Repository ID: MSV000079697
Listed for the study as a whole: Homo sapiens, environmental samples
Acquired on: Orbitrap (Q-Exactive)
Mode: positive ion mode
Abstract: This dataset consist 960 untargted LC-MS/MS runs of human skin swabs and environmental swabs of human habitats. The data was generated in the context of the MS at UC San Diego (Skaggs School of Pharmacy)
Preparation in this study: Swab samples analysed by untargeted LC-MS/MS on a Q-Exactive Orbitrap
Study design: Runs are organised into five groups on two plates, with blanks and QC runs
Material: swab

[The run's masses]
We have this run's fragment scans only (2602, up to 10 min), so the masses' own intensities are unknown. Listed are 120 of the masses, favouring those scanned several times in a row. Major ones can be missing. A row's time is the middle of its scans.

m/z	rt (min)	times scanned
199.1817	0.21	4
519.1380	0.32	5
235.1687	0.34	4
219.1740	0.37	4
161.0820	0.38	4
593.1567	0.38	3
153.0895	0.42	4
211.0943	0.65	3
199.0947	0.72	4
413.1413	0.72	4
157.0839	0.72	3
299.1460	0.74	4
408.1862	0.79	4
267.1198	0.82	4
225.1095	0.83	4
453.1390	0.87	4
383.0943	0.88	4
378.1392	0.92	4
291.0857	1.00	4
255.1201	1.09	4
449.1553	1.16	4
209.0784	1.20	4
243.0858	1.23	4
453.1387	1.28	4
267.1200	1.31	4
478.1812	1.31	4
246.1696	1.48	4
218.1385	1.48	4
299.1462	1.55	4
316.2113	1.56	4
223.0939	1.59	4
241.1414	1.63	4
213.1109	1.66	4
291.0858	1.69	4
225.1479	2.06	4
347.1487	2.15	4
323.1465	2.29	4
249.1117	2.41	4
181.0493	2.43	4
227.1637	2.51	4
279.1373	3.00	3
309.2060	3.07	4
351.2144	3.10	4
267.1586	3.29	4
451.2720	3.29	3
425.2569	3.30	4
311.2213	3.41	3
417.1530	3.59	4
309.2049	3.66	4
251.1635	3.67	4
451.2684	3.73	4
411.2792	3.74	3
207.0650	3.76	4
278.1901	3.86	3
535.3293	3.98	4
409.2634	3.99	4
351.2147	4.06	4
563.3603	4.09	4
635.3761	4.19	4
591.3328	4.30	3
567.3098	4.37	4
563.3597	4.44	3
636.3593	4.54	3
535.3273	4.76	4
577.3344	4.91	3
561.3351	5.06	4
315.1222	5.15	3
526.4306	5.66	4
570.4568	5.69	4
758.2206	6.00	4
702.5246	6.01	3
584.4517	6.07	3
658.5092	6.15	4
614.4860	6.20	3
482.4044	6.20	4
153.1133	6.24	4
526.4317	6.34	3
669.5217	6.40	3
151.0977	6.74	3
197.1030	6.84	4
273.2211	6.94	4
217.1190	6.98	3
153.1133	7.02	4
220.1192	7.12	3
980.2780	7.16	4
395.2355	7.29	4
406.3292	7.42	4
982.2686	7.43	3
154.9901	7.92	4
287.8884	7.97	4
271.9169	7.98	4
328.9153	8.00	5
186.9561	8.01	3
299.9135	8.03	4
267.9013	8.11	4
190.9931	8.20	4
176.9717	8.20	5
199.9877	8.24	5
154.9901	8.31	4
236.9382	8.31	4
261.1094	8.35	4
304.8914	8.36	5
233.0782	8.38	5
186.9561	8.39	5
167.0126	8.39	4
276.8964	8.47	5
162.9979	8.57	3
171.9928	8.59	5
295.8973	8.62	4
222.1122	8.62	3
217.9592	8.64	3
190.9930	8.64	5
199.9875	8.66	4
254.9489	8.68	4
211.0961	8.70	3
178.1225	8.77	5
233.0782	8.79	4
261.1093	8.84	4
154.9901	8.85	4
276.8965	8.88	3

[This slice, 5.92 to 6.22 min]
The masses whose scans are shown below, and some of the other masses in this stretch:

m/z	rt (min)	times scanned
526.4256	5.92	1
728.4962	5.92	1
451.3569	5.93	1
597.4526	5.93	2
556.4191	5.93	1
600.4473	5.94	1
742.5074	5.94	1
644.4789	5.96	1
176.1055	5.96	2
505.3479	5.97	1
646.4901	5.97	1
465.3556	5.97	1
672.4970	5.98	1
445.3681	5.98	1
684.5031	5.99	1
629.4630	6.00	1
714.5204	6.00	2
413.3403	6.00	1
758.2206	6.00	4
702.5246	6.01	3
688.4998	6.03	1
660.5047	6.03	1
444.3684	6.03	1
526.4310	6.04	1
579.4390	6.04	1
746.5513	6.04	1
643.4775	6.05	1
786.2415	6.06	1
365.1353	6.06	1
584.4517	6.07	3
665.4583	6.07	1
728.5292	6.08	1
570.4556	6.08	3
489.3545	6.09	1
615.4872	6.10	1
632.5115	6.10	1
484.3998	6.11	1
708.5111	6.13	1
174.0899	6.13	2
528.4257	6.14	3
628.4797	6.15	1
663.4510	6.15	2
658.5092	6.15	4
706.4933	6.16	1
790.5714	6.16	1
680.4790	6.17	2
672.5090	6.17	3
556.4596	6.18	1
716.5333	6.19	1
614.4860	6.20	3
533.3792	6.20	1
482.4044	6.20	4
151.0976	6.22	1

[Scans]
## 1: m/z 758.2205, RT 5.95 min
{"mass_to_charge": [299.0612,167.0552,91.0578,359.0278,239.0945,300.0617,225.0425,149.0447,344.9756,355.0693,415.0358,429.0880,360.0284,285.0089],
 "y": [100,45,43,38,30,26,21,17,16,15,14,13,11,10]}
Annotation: Reads as siloxane background ion.

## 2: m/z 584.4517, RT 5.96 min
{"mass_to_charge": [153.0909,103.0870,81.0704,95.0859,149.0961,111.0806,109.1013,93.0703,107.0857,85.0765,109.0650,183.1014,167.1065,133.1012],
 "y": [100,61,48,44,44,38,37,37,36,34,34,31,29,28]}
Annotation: Likely formula C33H58O7 ([M+NH4]+, ion C33H62NO7+).
Peak formulas, by exact mass:
- 81.0704: C6H9+
- 93.0703: C7H9+
- 95.0859: C7H11+
- 107.0857: C8H11+
- 109.0650: C7H9O+
- 109.1013: C8H13+
- 111.0806: C7H11O+
- 167.1065: C10H15O2+
- 183.1014: C10H15O3+

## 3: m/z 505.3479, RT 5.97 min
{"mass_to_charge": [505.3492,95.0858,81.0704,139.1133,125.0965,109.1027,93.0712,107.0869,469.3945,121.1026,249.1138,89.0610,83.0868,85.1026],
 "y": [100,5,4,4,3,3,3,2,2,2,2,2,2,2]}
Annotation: Best ion formula, uncertain: C28H50NaO6+. This ion alone may not settle the call.

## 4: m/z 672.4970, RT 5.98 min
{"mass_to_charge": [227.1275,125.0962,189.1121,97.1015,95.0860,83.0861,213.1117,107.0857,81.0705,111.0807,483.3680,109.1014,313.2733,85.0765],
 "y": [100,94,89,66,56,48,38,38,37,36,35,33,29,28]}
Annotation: Formula candidates: C37H71NO7P+, score 0.52. If right, neutral C37H70NO7P, [M+H]+. Assuming C37H71NO7P+: assigned product ions: 313.2733 C19H37O3+, 227.1275 C12H19O4+, 213.1117 C11H17O4+, 189.1121 C9H17O4+, 111.0807 C7H11O+, 109.1014 C8H13+, 107.0857 C8H11+, 97.1015 C7H13+, 95.0860 C7H11+, 83.0861 C6H11+, 81.0705 C6H9+. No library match.

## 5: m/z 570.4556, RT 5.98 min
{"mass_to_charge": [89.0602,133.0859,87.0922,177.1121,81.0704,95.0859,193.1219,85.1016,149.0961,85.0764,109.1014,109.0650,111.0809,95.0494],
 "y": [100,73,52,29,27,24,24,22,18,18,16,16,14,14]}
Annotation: Best ion formula, uncertain: C29H64NO9+. A better scan would help confirm this.
Peak formulas, by exact mass:
- 81.0704: C6H9+
- 85.1016: C6H13+
- 89.0602: C4H9O2+
- 95.0494: C6H7O+
- 95.0859: C7H11+
- 109.0650: C7H9O+
- 109.1014: C8H13+
- 111.0809: C7H11O+
- 177.1121: C8H17O4+
- 193.1219: C12H17O2+

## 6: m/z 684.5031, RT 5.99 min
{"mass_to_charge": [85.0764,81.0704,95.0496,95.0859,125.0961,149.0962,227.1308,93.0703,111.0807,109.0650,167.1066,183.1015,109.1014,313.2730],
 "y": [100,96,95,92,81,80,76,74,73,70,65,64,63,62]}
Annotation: Best ion formula, uncertain: C38H70NO9+. This ion alone may not settle the call.
Peak formulas, by exact mass:
- 81.0704: C6H9+
- 93.0703: C7H9+
- 95.0496: C6H7O+
- 95.0859: C7H11+
- 109.0650: C7H9O+
- 109.1014: C8H13+
- 111.0807: C7H11O+
- 167.1066: C10H15O2+
- 183.1015: C10H15O3+
- 227.1308: C15H17NO+•
- 313.2730: C19H37O3+

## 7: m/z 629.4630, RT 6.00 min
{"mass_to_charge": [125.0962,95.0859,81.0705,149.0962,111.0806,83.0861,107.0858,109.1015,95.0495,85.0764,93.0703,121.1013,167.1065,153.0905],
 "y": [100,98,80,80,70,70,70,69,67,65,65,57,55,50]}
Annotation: Fragments with one fitting formula: 111.0806 C7H11O+, 109.1015 C8H13+, 107.0858 C8H11+, 95.0859 C7H11+, 95.0495 C6H7O+, 93.0703 C7H9+, 85.0764 C4H9N2+, 83.0861 C6H11+, 81.0705 C6H9+. Formula candidates: C35H65O9+, score 0.40; C36H61N4O5+, score 0.09. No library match.

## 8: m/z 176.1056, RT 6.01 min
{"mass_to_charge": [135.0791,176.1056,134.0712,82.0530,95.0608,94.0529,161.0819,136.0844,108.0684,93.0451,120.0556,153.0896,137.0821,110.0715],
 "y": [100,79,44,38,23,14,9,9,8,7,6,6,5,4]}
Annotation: Fragments with one fitting formula: 134.0712 C7H8N3+, 120.0556 C6H6N3+. Formula: undetermined. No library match.

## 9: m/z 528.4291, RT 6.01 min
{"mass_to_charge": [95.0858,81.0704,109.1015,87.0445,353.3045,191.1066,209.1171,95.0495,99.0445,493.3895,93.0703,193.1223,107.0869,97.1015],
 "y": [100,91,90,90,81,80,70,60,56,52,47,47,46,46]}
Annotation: Fragments with one fitting formula: 109.1015 C8H13+, 99.0445 C5H7O2+, 97.1015 C7H13+, 95.0858 C7H11+, 95.0495 C6H7O+, 93.0703 C7H9+, 87.0445 C4H7O2+, 81.0704 C6H9+. Formula: undetermined. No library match.

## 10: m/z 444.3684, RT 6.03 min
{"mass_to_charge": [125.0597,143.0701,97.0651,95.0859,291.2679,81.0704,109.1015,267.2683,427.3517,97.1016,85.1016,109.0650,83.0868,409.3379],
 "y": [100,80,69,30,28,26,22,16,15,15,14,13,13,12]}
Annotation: Likely formula C25H46O5 ([M+NH4]+, ion C25H50NO5+). Class: Fatty Acyls.
Peak formulas, by exact mass:
- 81.0704: C6H9+
- 85.1016: C6H13+
- 95.0859: C7H11+
- 97.0651: C6H9O+
- 97.1016: C7H13+
- 109.0650: C7H9O+
- 109.1015: C8H13+
- 125.0597: C7H9O2+
- 143.0701: C7H11O3+
- 267.2683: C18H35O+

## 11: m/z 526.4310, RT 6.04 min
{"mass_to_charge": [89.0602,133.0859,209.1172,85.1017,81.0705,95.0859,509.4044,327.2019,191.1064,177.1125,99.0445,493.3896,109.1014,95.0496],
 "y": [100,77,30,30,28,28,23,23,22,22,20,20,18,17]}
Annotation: Likely formula C27H56O8 ([M+NH4]+, ion C27H60NO8+). Class: Organooxygen compounds.
Peak formulas, by exact mass:
- 81.0705: C6H9+
- 85.1017: C6H13+
- 95.0496: C6H7O+
- 95.0859: C7H11+
- 99.0445: C5H7O2+
- 109.1014: C8H13+
- 191.1064: C12H15O2+
- 209.1172: C12H17O3+
- 327.2019: C14H31O8+
- 509.4044: C27H57O8+ loss of NH3
Candidates for C27H56O8 [M+NH4]+, with the chance of each:
- CCCCCCCCCCCCCOCCOCCOCCOCCOCCOCCOCCO, p=0.17
- CC(C)CCCCCCCCCCOCCOCCOCCOCCOCCOCCOCCO, p=0.05
- not listed, p=0.78

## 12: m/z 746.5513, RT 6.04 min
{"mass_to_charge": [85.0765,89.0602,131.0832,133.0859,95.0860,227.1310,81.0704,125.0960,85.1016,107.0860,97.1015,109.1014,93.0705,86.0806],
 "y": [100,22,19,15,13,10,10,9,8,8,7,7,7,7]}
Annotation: Fragments with one fitting formula: 109.1014 C8H13+, 107.0860 C8H11+, 97.1015 C7H13+, 95.0860 C7H11+, 93.0705 C7H9+, 89.0602 C4H9O2+, 85.1016 C6H13+, 85.0765 C4H9N2+, 81.0704 C6H9+. Commonly read as 89.0602 (polyethylene glycol unit), though other structures fit. Formula: undetermined. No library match.

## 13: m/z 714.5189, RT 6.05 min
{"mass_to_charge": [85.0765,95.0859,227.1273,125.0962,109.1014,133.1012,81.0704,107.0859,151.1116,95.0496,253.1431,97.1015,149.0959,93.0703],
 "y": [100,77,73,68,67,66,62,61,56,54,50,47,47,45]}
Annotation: Fragments with one fitting formula: 109.1014 C8H13+, 107.0859 C8H11+, 97.1015 C7H13+, 95.0859 C7H11+, 95.0496 C6H7O+, 93.0703 C7H9+, 85.0765 C4H9N2+, 81.0704 C6H9+. Formula: undetermined. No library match.

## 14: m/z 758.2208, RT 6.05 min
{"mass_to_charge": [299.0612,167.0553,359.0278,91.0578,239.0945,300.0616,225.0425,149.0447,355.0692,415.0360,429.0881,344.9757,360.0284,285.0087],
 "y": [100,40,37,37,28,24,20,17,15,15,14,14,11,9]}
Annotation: Reads as siloxane background ion.

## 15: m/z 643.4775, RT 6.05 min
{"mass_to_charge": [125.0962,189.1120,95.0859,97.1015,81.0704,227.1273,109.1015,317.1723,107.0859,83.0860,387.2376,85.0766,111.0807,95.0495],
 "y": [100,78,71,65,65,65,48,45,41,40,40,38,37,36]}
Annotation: Likely formula C36H66O9 ([M+H]+, ion C36H67O9+).
Peak formulas, by exact mass:
- 81.0704: C6H9+
- 83.0860: C6H11+
- 95.0495: C6H7O+
- 95.0859: C7H11+
- 97.1015: C7H13+
- 107.0859: C8H11+
- 109.1015: C8H13+
- 111.0807: C7H11O+
- 189.1120: C9H17O4+
- 227.1273: C12H19O4+
- 387.2376: C20H35O7+

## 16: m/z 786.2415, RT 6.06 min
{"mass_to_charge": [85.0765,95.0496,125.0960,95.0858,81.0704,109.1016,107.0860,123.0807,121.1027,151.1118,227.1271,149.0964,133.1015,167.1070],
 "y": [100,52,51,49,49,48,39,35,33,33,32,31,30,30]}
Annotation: Fragments with one fitting formula: 151.1118 C10H15O+, 109.1016 C8H13+, 107.0860 C8H11+, 95.0858 C7H11+, 95.0496 C6H7O+, 85.0765 C4H9N2+, 81.0704 C6H9+. Formula: undetermined. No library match.

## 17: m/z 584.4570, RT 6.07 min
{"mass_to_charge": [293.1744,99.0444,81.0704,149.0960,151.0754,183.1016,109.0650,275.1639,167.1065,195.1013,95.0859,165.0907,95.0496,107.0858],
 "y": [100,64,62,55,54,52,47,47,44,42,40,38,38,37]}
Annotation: Fragments with one fitting formula: 109.0650 C7H9O+, 107.0858 C8H11+, 99.0444 C5H7O2+, 95.0859 C7H11+, 95.0496 C6H7O+, 81.0704 C6H9+. Formula: undetermined. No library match.

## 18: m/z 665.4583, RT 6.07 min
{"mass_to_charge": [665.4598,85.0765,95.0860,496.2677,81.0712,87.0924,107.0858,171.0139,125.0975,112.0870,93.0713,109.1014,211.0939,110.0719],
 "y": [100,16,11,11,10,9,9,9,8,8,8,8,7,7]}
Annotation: Appears at about the same time as scan 15, and together they fit one molecule, C36H66O9, as [M+H]+ there and [M+Na]+ here. Going by this scan only: Fragments with one fitting formula: 109.1014 C8H13+, 107.0858 C8H11+, 95.0860 C7H11+, 87.0924 C4H11N2+, 85.0765 C4H9N2+. Formula: undetermined. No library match.

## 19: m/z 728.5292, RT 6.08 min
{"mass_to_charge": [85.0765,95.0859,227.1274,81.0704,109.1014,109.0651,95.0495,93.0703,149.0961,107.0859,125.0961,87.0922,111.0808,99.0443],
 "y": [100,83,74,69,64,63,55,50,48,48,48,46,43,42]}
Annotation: Fragments with one fitting formula: 111.0808 C7H11O+, 109.1014 C8H13+, 109.0651 C7H9O+, 107.0859 C8H11+, 99.0443 C5H7O2+, 95.0859 C7H11+, 95.0495 C6H7O+, 93.0703 C7H9+, 87.0922 C4H11N2+, 85.0765 C4H9N2+, 81.0704 C6H9+. Formula: undetermined. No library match.

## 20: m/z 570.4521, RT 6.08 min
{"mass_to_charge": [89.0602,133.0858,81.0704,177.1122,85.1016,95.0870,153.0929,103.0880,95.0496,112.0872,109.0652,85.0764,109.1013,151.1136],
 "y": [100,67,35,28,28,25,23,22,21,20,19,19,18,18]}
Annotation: Fragments with one fitting formula: 109.1013 C8H13+, 109.0652 C7H9O+, 95.0496 C6H7O+, 89.0602 C4H9O2+, 85.1016 C6H13+, 85.0764 C4H9N2+, 81.0704 C6H9+. Commonly read as 89.0602 (polyethylene glycol unit), though other structures fit. Formula: undetermined. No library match.

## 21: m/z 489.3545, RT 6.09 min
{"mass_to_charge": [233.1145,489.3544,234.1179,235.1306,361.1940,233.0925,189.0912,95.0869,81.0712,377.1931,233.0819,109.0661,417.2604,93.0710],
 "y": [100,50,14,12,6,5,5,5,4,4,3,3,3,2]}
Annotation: Likely formula C28H50O5 ([M+Na]+, ion C28H50NaO5+). This ion alone may not settle the call.
Peak formulas, by exact mass:
- 189.0912: C12H13O2+
- 233.1145: C12H18NaO3+
- 235.1306: C12H20NaO3+
- 489.3544: C28H50NaO5+ precursor

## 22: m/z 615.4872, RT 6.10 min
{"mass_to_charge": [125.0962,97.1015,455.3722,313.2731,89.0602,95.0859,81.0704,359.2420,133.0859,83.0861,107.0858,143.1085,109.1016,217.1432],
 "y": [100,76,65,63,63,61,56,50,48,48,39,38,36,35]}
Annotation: Likely formula C31H64O10 ([M+NH4]+, ion C31H68NO10+). What was isolated is the M+1 isotope of that ion.

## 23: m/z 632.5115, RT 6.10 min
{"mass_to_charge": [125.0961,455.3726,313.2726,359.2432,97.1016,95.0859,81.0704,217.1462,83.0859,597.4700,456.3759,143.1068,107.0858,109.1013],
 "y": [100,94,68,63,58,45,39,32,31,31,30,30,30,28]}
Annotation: The ion is C35H70NO8+.
Peak formulas, by exact mass:
- 81.0704: C6H9+
- 83.0859: C6H11+
- 95.0859: C7H11+
- 97.1016: C7H13+
- 107.0858: C8H11+
- 109.1013: C8H13+
- 143.1068: C8H15O2+
- 217.1462: C14H19NO+•
- 313.2726: C19H37O3+
- 359.2432: C19H35O6+
- 455.3726: C27H51O5+
- 597.4700: C35H65O7+ loss of H2O + NH3

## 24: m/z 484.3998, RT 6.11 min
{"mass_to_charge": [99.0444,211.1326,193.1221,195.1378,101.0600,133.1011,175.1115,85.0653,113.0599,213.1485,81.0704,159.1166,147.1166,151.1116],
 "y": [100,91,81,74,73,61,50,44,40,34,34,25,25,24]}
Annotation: Appears at about the same time as scan 21, and the two masses fit one molecule, C28H50O5, as [M+Na]+ there and [M+NH4]+ here. That would make the ion C28H54NO5+.
Peak formulas, by exact mass:
- 81.0704: C6H9+
- 85.0653: C5H9O+
- 99.0444: C5H7O2+
- 101.0600: C5H9O2+
- 113.0599: C6H9O2+
- 147.1166: C11H15+
- 151.1116: C10H15O+
- 159.1166: C12H15+
- 175.1115: C12H15O+
- 193.1221: C12H17O2+
- 195.1378: C12H19O2+
- 211.1326: C12H19O3+
- 213.1485: C12H21O3+

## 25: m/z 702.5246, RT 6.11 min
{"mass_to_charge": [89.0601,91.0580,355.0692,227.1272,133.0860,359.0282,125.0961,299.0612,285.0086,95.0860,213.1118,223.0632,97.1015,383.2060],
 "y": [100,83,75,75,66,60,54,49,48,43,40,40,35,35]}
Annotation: Fragments with one fitting formula: 97.1015 C7H13+, 95.0860 C7H11+, 89.0601 C4H9O2+. Commonly read as 89.0601 (polyethylene glycol unit), though other structures fit. Formula: undetermined. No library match.

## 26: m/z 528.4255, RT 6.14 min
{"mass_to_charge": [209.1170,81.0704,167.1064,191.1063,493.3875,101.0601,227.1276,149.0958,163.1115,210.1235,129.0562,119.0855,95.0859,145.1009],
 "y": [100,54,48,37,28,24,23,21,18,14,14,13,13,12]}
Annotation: Likely formula C30H54O6 ([M+NH4]+, ion C30H58NO6+).
Peak formulas, by exact mass:
- 81.0704: C6H9+
- 95.0859: C7H11+
- 101.0601: C5H9O2+
- 119.0855: C9H11+
- 145.1009: C11H13+
- 163.1115: C11H15O+
- 167.1064: C10H15O2+
- 191.1063: C12H15O2+
- 209.1170: C12H17O3+
- 227.1276: C12H19O4+
- 493.3875: C30H53O5+ loss of H2O + NH3

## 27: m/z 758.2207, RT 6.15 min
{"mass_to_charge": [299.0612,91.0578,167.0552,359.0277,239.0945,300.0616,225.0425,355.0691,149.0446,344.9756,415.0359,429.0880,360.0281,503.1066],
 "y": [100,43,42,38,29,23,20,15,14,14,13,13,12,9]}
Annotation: Reads as siloxane background ion.

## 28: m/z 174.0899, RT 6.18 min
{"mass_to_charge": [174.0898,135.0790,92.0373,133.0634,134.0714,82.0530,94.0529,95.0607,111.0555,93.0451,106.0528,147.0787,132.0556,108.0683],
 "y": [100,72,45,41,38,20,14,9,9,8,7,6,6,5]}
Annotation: Fragments with one fitting formula: 132.0556 C7H6N3+, 95.0607 C5H7N2+. Formula: undetermined. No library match.

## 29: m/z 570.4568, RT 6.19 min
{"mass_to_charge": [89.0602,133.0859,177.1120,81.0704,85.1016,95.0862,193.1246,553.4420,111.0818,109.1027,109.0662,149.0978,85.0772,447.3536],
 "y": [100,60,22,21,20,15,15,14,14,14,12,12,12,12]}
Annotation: Best ion formula, uncertain: C29H64NO9+.
Peak formulas, by exact mass:
- 81.0704: C6H9+
- 85.1016: C6H13+
- 89.0602: C4H9O2+
- 95.0862: C7H11+
- 177.1120: C8H17O4+

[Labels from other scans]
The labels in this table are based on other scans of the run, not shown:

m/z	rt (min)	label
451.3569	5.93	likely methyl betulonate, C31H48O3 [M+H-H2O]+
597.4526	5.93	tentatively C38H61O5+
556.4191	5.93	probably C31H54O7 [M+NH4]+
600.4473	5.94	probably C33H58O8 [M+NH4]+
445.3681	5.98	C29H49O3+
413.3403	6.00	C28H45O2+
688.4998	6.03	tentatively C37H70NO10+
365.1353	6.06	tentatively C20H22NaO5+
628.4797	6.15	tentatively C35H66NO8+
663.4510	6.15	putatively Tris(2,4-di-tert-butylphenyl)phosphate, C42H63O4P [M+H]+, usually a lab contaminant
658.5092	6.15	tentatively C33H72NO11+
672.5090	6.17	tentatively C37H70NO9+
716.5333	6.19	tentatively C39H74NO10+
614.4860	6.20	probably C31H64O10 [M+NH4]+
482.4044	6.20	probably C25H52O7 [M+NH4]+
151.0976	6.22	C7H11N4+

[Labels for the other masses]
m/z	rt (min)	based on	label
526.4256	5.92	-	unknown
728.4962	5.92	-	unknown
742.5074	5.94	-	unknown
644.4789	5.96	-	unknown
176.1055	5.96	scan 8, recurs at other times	unknown (perhaps background, or a peak's tail)
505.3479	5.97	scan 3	tentatively C28H50NaO6+
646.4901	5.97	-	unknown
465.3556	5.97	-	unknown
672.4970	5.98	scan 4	unknown
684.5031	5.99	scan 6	tentatively C38H70NO9+
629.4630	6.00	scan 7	unknown
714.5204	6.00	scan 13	unknown
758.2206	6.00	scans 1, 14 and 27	probably a siloxane background ion
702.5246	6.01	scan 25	unknown
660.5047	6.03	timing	probably [M+NH4]+ of the molecule that gives 643.4775 (C36H66O9)
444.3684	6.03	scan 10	probably C25H46O5 [M+NH4]+
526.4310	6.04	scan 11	probably C27H56O8 [M+NH4]+
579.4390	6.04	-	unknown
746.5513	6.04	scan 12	unknown
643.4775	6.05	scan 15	probably C36H66O9 [M+H]+
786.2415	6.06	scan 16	unknown
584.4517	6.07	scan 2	probably C33H58O7 [M+NH4]+
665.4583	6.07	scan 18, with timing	probably [M+Na]+ of the molecule that gives 643.4775 (C36H66O9)
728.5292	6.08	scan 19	unknown
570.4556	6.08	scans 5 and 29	tentatively C29H64NO9+
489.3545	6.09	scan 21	probably C28H50O5 [M+Na]+
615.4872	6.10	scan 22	perhaps an isotope peak of C31H68NO10+
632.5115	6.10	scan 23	C35H70NO8+
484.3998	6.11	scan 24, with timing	probably [M+NH4]+ of the molecule that gives 489.3545 (C28H50O5)
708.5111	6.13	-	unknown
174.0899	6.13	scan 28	unknown
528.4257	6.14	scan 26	probably C30H54O6 [M+NH4]+
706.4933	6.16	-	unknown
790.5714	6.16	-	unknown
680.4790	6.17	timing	probably [M+NH4]+ of the molecule that gives 663.4510 (putatively Tris(2,4-di-tert-butylphenyl)phosphate), usually a lab contaminant
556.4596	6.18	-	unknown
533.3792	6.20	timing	probably [M+Na]+ of the molecule that gives 528.4257 (C30H54O6)

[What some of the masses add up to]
- At 6.05 min, 3 masses probably come from one molecule, C36H66O9: 643.4775 [M+H]+, 665.4583 [M+Na]+ and 660.5047 [M+NH4]+.
- At 6.09 min, 2 masses probably come from one molecule, C28H50O5: 489.3545 [M+Na]+ and 484.3998 [M+NH4]+.
- At 6.14 min, 2 masses probably come from one molecule, C30H54O6: 528.4257 [M+NH4]+ and 533.3792 [M+Na]+.
- At 6.15 min, 2 masses probably come from one molecule, putatively Tris(2,4-di-tert-butylphenyl)phosphate (C42H63O4P), usually a lab contaminant: 663.4510 [M+H]+ and 680.4790 [M+NH4]+.